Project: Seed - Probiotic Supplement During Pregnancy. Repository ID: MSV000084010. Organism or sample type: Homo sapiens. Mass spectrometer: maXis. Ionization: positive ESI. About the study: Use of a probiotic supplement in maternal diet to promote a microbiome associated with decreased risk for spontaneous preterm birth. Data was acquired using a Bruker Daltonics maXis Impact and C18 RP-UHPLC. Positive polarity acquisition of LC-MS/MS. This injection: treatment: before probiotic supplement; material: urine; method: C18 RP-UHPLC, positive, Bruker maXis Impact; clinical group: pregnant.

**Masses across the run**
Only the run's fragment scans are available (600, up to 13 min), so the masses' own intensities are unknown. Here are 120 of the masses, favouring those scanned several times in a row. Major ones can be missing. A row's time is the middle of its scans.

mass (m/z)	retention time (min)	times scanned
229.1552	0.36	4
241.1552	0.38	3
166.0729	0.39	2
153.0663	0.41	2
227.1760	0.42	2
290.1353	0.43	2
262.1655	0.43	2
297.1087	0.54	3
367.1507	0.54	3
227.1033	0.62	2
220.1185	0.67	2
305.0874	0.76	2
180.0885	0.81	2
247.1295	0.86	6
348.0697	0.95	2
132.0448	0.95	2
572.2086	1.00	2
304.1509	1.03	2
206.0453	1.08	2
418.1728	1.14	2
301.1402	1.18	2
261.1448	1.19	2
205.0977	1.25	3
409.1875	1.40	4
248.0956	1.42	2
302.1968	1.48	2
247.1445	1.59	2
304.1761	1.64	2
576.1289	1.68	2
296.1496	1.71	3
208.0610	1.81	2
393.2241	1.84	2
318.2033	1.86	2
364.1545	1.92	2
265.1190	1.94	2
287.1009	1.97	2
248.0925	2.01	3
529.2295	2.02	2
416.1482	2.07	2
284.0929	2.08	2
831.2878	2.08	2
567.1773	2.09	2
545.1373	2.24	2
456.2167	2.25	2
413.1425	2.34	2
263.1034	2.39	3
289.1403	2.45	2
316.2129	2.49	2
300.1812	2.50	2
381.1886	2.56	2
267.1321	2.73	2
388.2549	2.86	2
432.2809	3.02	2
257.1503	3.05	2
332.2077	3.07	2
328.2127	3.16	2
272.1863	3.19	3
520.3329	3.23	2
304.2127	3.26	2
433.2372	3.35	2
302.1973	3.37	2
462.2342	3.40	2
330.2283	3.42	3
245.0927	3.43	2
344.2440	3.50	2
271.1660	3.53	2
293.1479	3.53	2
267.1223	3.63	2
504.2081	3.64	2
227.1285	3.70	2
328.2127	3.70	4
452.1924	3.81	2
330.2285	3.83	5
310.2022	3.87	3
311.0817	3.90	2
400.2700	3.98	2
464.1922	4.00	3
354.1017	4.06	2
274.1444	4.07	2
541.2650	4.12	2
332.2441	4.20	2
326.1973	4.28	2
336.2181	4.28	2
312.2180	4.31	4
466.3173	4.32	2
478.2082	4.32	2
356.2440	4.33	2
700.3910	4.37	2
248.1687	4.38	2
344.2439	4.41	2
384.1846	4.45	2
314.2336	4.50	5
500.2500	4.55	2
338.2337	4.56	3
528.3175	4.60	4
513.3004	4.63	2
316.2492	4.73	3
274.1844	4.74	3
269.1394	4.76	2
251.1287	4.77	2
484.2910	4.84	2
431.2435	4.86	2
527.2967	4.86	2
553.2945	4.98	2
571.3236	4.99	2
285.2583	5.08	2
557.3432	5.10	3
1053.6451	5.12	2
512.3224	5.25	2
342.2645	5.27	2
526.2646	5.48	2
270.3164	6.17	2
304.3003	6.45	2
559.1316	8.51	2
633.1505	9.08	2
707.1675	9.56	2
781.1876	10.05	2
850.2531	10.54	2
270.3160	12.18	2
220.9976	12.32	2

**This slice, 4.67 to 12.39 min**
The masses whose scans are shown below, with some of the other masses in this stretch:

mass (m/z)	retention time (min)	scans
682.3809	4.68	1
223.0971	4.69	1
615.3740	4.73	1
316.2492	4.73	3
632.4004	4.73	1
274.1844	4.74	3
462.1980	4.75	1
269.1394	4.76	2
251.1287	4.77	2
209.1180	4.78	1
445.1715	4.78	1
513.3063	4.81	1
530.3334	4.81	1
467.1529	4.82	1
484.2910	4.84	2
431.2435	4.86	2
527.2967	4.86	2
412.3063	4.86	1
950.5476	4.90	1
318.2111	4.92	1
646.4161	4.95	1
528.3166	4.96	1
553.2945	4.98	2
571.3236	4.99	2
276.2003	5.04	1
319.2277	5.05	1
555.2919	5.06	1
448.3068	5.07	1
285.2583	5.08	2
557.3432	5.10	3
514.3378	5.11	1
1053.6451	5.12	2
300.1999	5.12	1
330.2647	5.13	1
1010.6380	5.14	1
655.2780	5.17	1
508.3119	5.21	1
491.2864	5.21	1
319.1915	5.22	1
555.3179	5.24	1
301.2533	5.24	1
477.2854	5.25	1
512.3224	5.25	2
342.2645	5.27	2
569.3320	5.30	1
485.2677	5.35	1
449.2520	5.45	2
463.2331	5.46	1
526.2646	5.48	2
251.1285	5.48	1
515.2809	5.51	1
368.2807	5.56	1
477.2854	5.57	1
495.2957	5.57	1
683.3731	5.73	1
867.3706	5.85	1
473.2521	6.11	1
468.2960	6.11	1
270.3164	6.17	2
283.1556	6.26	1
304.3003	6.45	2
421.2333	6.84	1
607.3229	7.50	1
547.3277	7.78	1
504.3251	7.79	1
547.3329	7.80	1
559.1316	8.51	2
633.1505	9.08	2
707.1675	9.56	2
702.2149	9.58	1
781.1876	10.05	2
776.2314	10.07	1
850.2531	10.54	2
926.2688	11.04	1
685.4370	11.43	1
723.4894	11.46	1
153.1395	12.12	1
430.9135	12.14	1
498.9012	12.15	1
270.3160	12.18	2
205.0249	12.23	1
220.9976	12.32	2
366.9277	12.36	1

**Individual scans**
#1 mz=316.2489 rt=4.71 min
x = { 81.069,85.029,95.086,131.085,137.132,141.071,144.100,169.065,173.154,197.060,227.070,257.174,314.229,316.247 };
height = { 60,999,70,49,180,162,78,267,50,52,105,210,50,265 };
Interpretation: Composition C17H34NO4+; not identified further. Likely class: Fatty Acyls. A better scan would help confirm this.
Annotated peaks:
- 316.247 = C17H34NO4+ precursor
- 173.154 = C10H21O2+ loss of C7H13NO2
- 141.071 = C11H9+
- 95.086 = C7H11+
- 85.029 = C4H5O2+
- 81.069 = C6H9+

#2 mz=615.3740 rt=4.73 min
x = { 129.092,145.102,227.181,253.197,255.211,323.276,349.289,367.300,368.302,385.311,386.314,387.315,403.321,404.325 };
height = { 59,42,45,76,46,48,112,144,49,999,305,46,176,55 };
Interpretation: Likely formula C32H54O11 ([M+H]+, ion C32H55O11+). Likely class: Steroids and steroid derivatives.
Annotated peaks:
- 403.321 = C26H43O3+
- 385.311 = C26H41O2+
- 323.276 = C24H35+
- 255.211 = C19H27+
- 253.197 = C19H25+
- 227.181 = C17H23+
- 145.102 = C11H13+
- 129.092 = C7H13O2+

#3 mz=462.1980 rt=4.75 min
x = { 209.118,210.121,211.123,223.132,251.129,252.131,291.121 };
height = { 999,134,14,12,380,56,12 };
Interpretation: Likely formula C20H28O11 ([M+NH4]+, ion C20H32NO11+).
Annotated peaks:
- 251.129 = C14H19O4+
- 209.118 = C12H17O3+

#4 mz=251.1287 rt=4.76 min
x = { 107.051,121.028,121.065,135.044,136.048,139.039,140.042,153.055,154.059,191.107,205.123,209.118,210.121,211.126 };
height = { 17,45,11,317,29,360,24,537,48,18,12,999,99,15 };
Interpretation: Composition C14H19O4+; not identified further.
Annotated peaks:
- 209.118 = C12H17O3+ loss of C2H2O
- 153.055 = C8H9O3+ loss of C6H10O
- 139.039 = C7H7O3+ loss of C7H12O
- 135.044 = C8H7O2+ loss of C6H12O2
- 121.028 = C7H5O2+ loss of C7H14O2

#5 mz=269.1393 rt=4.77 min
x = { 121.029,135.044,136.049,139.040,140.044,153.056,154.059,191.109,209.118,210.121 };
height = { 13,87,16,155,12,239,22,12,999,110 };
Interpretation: Likely formula C14H20O5 ([M+H]+, ion C14H21O5+).
Possible structures for C14H20O5 [M+H]+ (probability):
- CCCCCc1oc(CCC(=O)O)c(C(=O)O)c1C (0.59)
- not listed (0.41)
Annotated peaks:
- 209.118 = C12H17O3+ loss of C2H4O2
- 153.056 = C8H9O3+ loss of C6H12O2
- 139.040 = C7H7O3+ loss of C7H14O2
- 135.044 = C8H7O2+ loss of C6H14O3

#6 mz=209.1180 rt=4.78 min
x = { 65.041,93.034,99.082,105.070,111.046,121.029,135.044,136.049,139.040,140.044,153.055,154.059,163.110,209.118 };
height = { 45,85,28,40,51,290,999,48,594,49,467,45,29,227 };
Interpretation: Composition C12H17O3+; not identified further.
Annotated peaks:
- 209.118 = C12H17O3+ precursor
- 153.055 = C8H9O3+ loss of C4H8
- 139.040 = C7H7O3+ loss of C5H10
- 135.044 = C8H7O2+ loss of C4H10O
- 121.029 = C7H5O2+ loss of C5H12O
- 93.034 = C6H5O+ loss of C6H12O2

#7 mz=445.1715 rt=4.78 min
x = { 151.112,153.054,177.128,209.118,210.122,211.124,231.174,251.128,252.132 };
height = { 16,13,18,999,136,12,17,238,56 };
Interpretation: Comes out with scan 3, and the two masses fit one molecule, C20H28O11, as [M+NH4]+ there and [M+H]+ here. So this ion is probably C20H29O11+.
Possible structures for C20H28O11 [M+H]+ (probability):
- CCCCCc1oc(CCC(=O)OC2OC(C(=O)O)C(O)C(O)C2O)c(C(=O)O)c1C (in silico) (0.11)
- not listed (0.89)
Annotated peaks:
- 251.128 = C14H19O4+ loss of C6H10O7
- 209.118 = C12H17O3+

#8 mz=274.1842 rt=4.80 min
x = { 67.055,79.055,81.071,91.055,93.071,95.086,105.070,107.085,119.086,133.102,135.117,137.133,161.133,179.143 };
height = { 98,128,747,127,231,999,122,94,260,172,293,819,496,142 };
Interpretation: Tentative composition C14H28NO2S+.
Annotated peaks:
- 179.143 = C12H19O+
- 161.133 = C12H17+
- 137.133 = C10H17+ loss of C4H11NO2S
- 135.117 = C10H15+
- 133.102 = C10H13+
- 119.086 = C9H11+
- 107.085 = C8H11+
- 105.070 = C8H9+
- 95.086 = C7H11+ loss of C7H17NO2S
- 93.071 = C7H9+
- 91.055 = C7H7+
- 81.071 = C6H9+ loss of C8H19NO2S
- 79.055 = C6H7+
- 67.055 = C5H7+

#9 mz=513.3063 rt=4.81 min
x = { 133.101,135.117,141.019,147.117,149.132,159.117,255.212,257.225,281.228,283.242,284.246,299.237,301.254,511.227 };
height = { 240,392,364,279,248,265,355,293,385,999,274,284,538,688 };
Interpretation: Likely formula C27H44O9 ([M+H]+, ion C27H45O9+). Likely class: Steroids and steroid derivatives.
Annotated peaks:
- 301.254 = C21H33O+
- 299.237 = C21H31O+
- 283.242 = C21H31+
- 281.228 = C21H29+
- 255.212 = C19H27+
- 159.117 = C12H15+
- 149.132 = C11H17+
- 147.117 = C11H15+
- 141.019 = C6H5O4+
- 135.117 = C10H15+
- 133.101 = C10H13+

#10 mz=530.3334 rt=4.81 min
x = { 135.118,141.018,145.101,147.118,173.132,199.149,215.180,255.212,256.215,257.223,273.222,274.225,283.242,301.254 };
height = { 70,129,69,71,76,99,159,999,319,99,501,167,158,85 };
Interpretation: Appears at about the same time as scan 9, and the two masses fit one molecule, C27H44O9, as [M+H]+ there and [M+NH4]+ here. That would make the ion C27H48NO9+.
Annotated peaks:
- 301.254 = C21H33O+
- 283.242 = C21H31+
- 273.222 = C19H29O+
- 255.212 = C19H27+
- 215.180 = C16H23+
- 199.149 = C15H19+
- 173.132 = C13H17+
- 147.118 = C11H15+
- 145.101 = C11H13+
- 141.018 = C6H5O4+
- 135.118 = C10H15+

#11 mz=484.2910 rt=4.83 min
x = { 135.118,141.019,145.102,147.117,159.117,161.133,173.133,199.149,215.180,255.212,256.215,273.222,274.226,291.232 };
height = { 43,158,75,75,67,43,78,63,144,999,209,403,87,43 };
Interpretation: Likely Androsterone glucuronide, CC12CCC3C(CCC4CC(OC5OC(C(=O)O)C(O)C(O)C5O)CCC43C)C1CCC2=O or a close isomer (C25H38O8, [M+NH4]+). Likely class: Steroids and steroid derivatives.
Annotated peaks:
- 291.232 = C19H31O2+ loss of C6H11NO6
- 273.222 = C19H29O+
- 255.212 = C19H27+
- 215.180 = C16H23+
- 199.149 = C15H19+
- 173.133 = C13H17+
- 161.133 = C12H17+
- 159.117 = C12H15+
- 147.117 = C11H15+
- 145.102 = C11H13+
- 141.019 = C6H5O4+
- 135.118 = C10H15+

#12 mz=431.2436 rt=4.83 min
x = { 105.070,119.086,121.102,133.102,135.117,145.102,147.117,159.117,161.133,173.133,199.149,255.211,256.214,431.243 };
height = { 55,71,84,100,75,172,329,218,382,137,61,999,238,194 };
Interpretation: Comes out with scan 11, and together they fit one molecule, C25H38O8, as [M+NH4]+ there and [M+H-2H2O]+ here. So this ion is probably C25H35O6+.
Annotated peaks:
- 431.243 = C25H35O6+ precursor
- 255.211 = C19H27+ loss of C6H8O6
- 199.149 = C15H19+
- 173.133 = C13H17+
- 161.133 = C12H17+
- 159.117 = C12H15+
- 147.117 = C11H15+
- 145.102 = C11H13+
- 135.117 = C10H15+
- 133.102 = C10H13+
- 121.102 = C9H13+
- 119.086 = C9H11+
- 105.070 = C8H9+

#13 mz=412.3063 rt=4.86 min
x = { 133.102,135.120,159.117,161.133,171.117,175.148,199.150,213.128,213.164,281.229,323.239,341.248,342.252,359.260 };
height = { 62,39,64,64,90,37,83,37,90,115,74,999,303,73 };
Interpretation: Likely Norcholic acid, CC(CC(=O)O)C1CCC2C3C(O)CC4CC(O)CCC4(C)C3CC(O)C12C or a close isomer (C23H38O5, [M+NH4]+). Likely class: Steroids and steroid derivatives.
Possible structures for C23H38O5 [M+NH4]+ (probability):
- Norcholic acid, CC(CC(=O)O)C1CCC2C3C(O)CC4CC(O)CCC4(C)C3CC(O)C12C (0.47)
- CC(CCC(=O)O)C1CCC2C1C(O)CC1C2C(O)CC2CC(O)CCC21C (0.10)
- Noravicholic acid, CC(CC(=O)O)C1C(O)CC2C3C(O)CC4CC(O)CCC4(C)C3CCC21C (0.06)
- CC12CCC(O)CC1CC(O)C1C2CC(O)C2(C)C(CCCC(=O)O)CCC12 (0.05)
- not listed (0.32)
Annotated peaks:
- 359.260 = C23H35O3+ loss of 2 H2O + NH3
- 341.248 = C23H33O2+
- 323.239 = C23H31O+
- 213.164 = C16H21+
- 199.150 = C15H19+
- 171.117 = C13H15+
- 161.133 = C12H17+
- 159.117 = C12H15+
- 133.102 = C10H13+

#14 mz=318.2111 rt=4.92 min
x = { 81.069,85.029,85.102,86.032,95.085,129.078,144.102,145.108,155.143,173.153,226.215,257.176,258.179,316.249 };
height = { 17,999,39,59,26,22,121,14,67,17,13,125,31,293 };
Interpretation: By mass alone: 85.029 C4H5O2+. Formula candidates: C16H32NO3S+, score 0.28. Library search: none.

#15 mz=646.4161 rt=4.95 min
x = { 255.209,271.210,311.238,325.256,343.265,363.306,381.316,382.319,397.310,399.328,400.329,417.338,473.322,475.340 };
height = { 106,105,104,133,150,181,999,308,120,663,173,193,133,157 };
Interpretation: Composition C33H60NO11+; not identified further. A better scan would help confirm this.

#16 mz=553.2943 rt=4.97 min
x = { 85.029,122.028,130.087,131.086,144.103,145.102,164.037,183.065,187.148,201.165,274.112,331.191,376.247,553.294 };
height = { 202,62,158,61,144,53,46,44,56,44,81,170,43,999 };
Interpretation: By mass alone: 145.102 C11H13+, 144.103 C7H14NO2+, 131.086 C10H11+, 130.087 C6H12NO2+, 85.029 C4H5O2+. Formula: undetermined. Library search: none.

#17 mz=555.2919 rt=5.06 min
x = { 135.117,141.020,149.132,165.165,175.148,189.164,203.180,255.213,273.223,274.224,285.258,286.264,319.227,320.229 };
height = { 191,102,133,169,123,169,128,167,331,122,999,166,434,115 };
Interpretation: By mass alone: 165.165 C12H21+, 149.132 C11H17+, 135.117 C10H15+. Formula: undetermined. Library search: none.

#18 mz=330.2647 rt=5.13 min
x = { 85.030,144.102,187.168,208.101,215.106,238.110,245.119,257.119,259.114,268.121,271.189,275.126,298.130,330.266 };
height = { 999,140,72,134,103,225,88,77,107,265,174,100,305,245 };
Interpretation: Composition C18H36NO4+; not identified further.

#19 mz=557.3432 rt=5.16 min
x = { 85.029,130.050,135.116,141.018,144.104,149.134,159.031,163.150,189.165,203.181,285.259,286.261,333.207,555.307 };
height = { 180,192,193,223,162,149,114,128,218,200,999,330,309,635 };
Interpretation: Likely formula C28H45NO9 ([M+NH4]+, ion C28H49N2O9+). A better scan would help confirm this.
Annotated peaks:
- 333.207 = C20H29O4+
- 285.259 = C21H33+
- 203.181 = C15H23+
- 189.165 = C14H21+
- 141.018 = C6H5O4+
- 130.050 = C5H8NO3+
- 85.029 = C4H5O2+

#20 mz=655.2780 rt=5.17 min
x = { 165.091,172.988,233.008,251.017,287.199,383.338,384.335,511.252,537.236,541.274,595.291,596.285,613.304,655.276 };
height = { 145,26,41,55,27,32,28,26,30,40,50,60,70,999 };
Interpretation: Tentative composition C36H39N4O8+.
Annotated peaks:
- 655.276 = C36H39N4O8+ precursor
- 537.236 = C28H33N4O7+ loss of C8H6O
- 287.199 = C17H25N3O+•
- 251.017 = C9H5N3O6+•
- 165.091 = C10H13O2+

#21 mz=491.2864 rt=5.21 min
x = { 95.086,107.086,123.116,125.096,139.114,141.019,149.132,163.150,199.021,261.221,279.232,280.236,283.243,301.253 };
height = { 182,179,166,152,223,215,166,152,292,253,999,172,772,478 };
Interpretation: Likely formula C24H42O10 ([M+H]+, ion C24H43O10+). Likely class: Fatty Acyls. Another ion of the same compound would help confirm this.
Annotated peaks:
- 301.253 = C21H33O+
- 283.243 = C21H31+
- 279.232 = C18H31O2+
- 261.221 = C18H29O+
- 149.132 = C11H17+
- 141.019 = C6H5O4+
- 125.096 = C8H13O+
- 107.086 = C8H11+
- 95.086 = C7H11+

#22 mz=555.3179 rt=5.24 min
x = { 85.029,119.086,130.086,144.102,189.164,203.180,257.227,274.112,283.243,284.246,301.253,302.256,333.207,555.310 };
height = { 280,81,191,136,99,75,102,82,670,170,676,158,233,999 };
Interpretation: By mass alone: 119.086 C9H11+, 85.029 C4H5O2+. Formula: undetermined. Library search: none.

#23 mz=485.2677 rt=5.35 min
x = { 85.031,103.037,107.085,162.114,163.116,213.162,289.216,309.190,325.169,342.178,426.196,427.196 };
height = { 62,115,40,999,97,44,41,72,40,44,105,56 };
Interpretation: Losses from the precursor: C3H9N to 426.196. By mass alone: 162.114 C7H16NO3+. Formula: undetermined. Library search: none.

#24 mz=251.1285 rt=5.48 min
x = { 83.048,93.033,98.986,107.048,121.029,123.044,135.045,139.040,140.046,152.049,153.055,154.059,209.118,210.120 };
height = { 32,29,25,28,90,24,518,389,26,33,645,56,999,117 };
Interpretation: Likely formula C14H18O4 ([M+H]+, ion C14H19O4+).
Annotated peaks:
- 209.118 = C12H17O3+ loss of C2H2O
- 153.055 = C8H9O3+ loss of C6H10O
- 139.040 = C7H7O3+ loss of C7H12O
- 135.045 = C8H7O2+ loss of C6H12O2
- 121.029 = C7H5O2+ loss of C7H14O2

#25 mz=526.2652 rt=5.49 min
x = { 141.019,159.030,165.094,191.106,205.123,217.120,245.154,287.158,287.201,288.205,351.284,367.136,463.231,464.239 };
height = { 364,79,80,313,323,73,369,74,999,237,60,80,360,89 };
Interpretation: Likely formula C26H36O10 ([M+NH4]+, ion C26H40NO10+). Another ion of the same compound would help confirm this.
Annotated peaks:
- 287.201 = C19H27O2+
- 245.154 = C16H21O2+
- 205.123 = C13H17O2+
- 159.030 = C6H7O5+
- 141.019 = C6H5O4+

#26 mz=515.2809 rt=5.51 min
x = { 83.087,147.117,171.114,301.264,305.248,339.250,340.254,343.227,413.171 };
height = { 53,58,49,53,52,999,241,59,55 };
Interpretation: Losses from the precursor: C6H8O6 to 339.250. By mass alone: 147.117 C11H15+. Formula: undetermined. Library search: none.

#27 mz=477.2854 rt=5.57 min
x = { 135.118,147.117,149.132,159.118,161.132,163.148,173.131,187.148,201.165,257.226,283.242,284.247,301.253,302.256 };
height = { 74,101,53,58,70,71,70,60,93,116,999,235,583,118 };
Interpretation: Tentative composition C27H41O7+. Likely class: Steroids and steroid derivatives.
Annotated peaks:
- 301.253 = C21H33O+ loss of C6H8O6
- 283.242 = C21H31+ loss of C6H10O7
- 201.165 = C15H21+
- 187.148 = C14H19+
- 163.148 = C12H19+
- 159.118 = C12H15+
- 149.132 = C11H17+
- 147.117 = C11H15+
- 135.118 = C10H15+

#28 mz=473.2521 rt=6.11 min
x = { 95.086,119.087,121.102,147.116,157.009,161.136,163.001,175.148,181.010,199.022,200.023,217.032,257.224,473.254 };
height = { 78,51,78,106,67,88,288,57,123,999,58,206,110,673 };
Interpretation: Likely formula C25H38O7 ([M+Na]+, ion C25H38NaO7+).
Possible structures for C25H38O7 [M+Na]+ (probability):
- CC12C=CCC1C1CCC3CC(OC4OC(C(=O)O)C(O)C(O)C4O)CCC3(C)C1CC2 (0.50)
- not listed (0.50)
Annotated peaks:
- 473.254 = C25H38NaO7+ precursor
- 217.032 = C6H10NaO7+
- 199.022 = C6H8NaO6+
- 163.001 = C6H4NaO4+
- 121.102 = C9H13+
- 119.087 = C9H11+
- 95.086 = C7H11+

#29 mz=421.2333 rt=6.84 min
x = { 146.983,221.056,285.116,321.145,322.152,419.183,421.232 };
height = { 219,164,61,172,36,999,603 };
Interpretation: Composition C18H39NaO7P+; not identified further.

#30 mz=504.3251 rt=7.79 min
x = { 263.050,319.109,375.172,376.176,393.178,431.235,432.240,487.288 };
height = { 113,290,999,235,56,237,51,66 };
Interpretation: [M+NH4]+ of C29H43O4P; best candidate, uncertain: CC(C)(C)c1cc2c(c(C(C)(C)C)c1)OP(=O)(O)Oc1c(cc(C(C)(C)C)cc1C(C)(C)C)C2.
Possible structures for C29H43O4P [M+NH4]+ (probability):
- CC(C)(C)c1cc2c(c(C(C)(C)C)c1)OP(=O)(O)Oc1c(cc(C(C)(C)C)cc1C(C)(C)C)C2 (0.60)
- not listed (0.40)
Annotated peaks:
- 431.235 = C25H36O4P+ loss of C4H11N
- 375.172 = C21H28O4P+ loss of C8H19N

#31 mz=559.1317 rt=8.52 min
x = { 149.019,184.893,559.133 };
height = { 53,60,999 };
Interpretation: Reads as siloxane background ion. A better scan would help confirm this.

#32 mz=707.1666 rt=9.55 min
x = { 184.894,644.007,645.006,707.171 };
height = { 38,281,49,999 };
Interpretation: Reads as siloxane background ion. A better scan would help confirm this.

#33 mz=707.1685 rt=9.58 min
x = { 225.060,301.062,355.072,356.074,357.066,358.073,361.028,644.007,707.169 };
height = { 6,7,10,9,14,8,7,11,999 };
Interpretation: Reads as siloxane background ion. A better scan would help confirm this.

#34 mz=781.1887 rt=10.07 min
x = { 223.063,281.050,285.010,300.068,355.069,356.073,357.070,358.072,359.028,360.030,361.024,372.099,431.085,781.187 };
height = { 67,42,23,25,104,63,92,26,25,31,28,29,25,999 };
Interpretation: Formula: undetermined. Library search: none.

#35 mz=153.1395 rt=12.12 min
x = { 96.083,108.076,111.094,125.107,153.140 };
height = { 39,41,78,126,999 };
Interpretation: Tentative composition C9H17N2+. A better scan would help confirm this.

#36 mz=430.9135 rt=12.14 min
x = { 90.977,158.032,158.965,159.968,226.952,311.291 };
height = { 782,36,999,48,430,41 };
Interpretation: Reads as salt cluster ion.

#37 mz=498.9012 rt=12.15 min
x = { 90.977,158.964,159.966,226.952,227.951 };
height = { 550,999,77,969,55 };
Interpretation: Reads as salt cluster ion.

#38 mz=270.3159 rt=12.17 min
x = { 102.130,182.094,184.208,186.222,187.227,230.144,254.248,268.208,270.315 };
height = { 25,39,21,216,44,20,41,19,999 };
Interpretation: Composition C18H40N+; not identified further. Likely class: Organonitrogen compounds. A better scan would help confirm this.
Annotated peaks:
- 270.315 = C18H40N+ precursor
- 186.222 = C12H28N+ loss of C6H12

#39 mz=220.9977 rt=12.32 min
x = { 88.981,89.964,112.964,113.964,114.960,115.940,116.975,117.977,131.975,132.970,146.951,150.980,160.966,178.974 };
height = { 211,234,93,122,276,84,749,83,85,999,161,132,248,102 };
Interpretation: Reads as inorganic or metal-containing ion.

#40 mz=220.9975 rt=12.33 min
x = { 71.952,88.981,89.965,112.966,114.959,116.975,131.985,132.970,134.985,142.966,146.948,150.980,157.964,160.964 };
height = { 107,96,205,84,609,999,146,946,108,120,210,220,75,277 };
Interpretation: Reads as inorganic or metal-containing ion.

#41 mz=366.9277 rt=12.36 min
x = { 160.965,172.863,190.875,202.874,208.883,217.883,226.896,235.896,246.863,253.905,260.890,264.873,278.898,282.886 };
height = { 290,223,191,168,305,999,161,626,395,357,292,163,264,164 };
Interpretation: Reads as inorganic or metal-containing ion.

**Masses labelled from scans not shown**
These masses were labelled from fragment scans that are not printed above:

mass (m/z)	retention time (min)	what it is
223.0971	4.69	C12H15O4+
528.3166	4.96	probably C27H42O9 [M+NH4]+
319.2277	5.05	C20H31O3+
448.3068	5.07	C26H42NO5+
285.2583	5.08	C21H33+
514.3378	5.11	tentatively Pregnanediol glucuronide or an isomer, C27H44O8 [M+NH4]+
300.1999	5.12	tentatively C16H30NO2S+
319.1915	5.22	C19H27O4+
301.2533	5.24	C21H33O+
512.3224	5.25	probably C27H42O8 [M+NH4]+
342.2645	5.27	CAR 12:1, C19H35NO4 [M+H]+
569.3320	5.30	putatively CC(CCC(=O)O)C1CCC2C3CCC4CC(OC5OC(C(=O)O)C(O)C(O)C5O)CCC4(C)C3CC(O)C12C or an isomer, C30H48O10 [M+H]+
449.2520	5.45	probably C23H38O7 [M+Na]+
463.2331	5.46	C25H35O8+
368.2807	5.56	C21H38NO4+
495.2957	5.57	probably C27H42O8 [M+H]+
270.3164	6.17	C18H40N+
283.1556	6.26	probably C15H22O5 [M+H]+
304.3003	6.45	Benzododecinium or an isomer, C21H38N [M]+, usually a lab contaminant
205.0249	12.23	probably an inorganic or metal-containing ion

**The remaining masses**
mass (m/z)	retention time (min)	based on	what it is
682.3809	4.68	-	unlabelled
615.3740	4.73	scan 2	probably C32H54O11 [M+H]+
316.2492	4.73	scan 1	probably C17H34NO4+
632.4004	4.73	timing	probably [M+NH4]+ of the molecule that gives 615.3740 (C32H54O11)
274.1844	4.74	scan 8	tentatively C14H28NO2S+
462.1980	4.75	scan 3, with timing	probably [M+NH4]+ of the molecule that gives 445.1715 (C20H28O11)
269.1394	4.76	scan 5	probably C14H20O5 [M+H]+
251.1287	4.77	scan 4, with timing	probably [M+H-H2O]+ of the molecule that gives 269.1394 (C14H20O5)
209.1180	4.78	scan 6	C12H17O3+
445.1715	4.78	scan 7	probably C20H28O11 [M+H]+
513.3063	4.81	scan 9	probably C27H44O9 [M+H]+
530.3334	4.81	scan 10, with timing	probably [M+NH4]+ of the molecule that gives 513.3063 (C27H44O9)
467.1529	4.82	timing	probably [M+Na]+ of the molecule that gives 445.1715 (C20H28O11)
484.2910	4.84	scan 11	likely Androsterone glucuronide or an isomer, C25H38O8 [M+NH4]+
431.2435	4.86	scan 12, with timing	probably [M+H-2H2O]+ of the molecule that gives 484.2910 (likely Androsterone glucuronide or an isomer)
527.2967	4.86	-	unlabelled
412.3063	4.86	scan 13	likely Norcholic acid or an isomer, C23H38O5 [M+NH4]+
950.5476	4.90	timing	probably [2M+NH4]+ of the molecule that gives 484.2910 (likely Androsterone glucuronide or an isomer)
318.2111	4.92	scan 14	unlabelled
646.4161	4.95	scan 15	probably C33H60NO11+
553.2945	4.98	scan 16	unlabelled
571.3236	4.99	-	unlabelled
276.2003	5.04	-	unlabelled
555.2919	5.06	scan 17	unlabelled
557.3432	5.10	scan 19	probably C28H45NO9 [M+NH4]+
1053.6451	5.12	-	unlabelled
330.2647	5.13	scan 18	probably C18H36NO4+
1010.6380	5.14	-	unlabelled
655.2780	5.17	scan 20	tentatively C36H39N4O8+
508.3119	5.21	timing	probably [M+NH4]+ of the molecule that gives 491.2864 (C24H42O10)
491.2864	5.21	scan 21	probably C24H42O10 [M+H]+
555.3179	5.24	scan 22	unlabelled
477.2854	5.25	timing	probably [M+H-H2O]+ of the molecule that gives 512.3224 (C27H42O8)
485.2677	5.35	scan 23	unlabelled
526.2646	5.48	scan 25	probably C26H36O10 [M+NH4]+
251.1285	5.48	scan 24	probably C14H18O4 [M+H]+
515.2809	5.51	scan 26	unlabelled
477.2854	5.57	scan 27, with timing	probably [M+H-H2O]+ of the molecule that gives 495.2957 (C27H42O8)
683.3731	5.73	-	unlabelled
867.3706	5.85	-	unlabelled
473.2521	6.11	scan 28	probably C25H38O7 [M+Na]+
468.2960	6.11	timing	probably [M+NH4]+ of the molecule that gives 473.2521 (C25H38O7)
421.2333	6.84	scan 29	probably C18H39NaO7P+
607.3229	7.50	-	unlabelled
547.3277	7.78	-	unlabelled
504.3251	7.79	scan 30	tentatively CC(C)(C)c1cc2c(c(C(C)(C)C)c1)OP(=O)(O)Oc1c(cc(C(C)(C)C)cc1C(C)(C)C)C2, C29H43O4P [M+NH4]+, usually a lab contaminant
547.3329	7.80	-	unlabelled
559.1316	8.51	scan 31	probably a siloxane background ion
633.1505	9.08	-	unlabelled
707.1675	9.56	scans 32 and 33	probably a siloxane background ion
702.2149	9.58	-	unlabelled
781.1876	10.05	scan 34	unlabelled
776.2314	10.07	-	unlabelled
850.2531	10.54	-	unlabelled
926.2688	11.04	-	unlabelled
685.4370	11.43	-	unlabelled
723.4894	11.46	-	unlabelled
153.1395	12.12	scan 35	tentatively C9H17N2+
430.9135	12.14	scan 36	probably a salt cluster ion
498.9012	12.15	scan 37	probably a salt cluster ion
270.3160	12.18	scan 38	probably C18H40N+
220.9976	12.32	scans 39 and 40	probably an inorganic or metal-containing ion
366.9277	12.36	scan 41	probably an inorganic or metal-containing ion

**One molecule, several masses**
- At 4.73 min, 2 masses probably come from one molecule, C32H54O11: 615.3740 [M+H]+ and 632.4004 [M+NH4]+.
- At 4.76 min, 2 masses probably come from one molecule, C14H20O5: 269.1394 [M+H]+ and 251.1287 [M+H-H2O]+.
- At 4.78 min, 3 masses probably come from one molecule, C20H28O11: 445.1715 [M+H]+, 467.1529 [M+Na]+ and 462.1980 [M+NH4]+.
- At 4.81 min, 2 masses probably come from one molecule, C27H44O9: 513.3063 [M+H]+ and 530.3334 [M+NH4]+.
- At 4.84 min, 3 masses probably come from one molecule, likely Androsterone glucuronide or an isomer (C25H38O8): 484.2910 [M+NH4]+, 431.2435 [M+H-2H2O]+ and 950.5476 [2M+NH4]+.
- At 5.21 min, 2 masses probably come from one molecule, C24H42O10: 491.2864 [M+H]+ and 508.3119 [M+NH4]+.
- At 5.25 min, 2 masses probably come from one molecule, C27H42O8: 512.3224 [M+NH4]+ and 477.2854 [M+H-H2O]+.
- At 5.57 min, 2 masses probably come from one molecule, C27H42O8: 495.2957 [M+H]+ and 477.2854 [M+H-H2O]+.
- At 6.11 min, 2 masses probably come from one molecule, C25H38O7: 473.2521 [M+Na]+ and 468.2960 [M+NH4]+.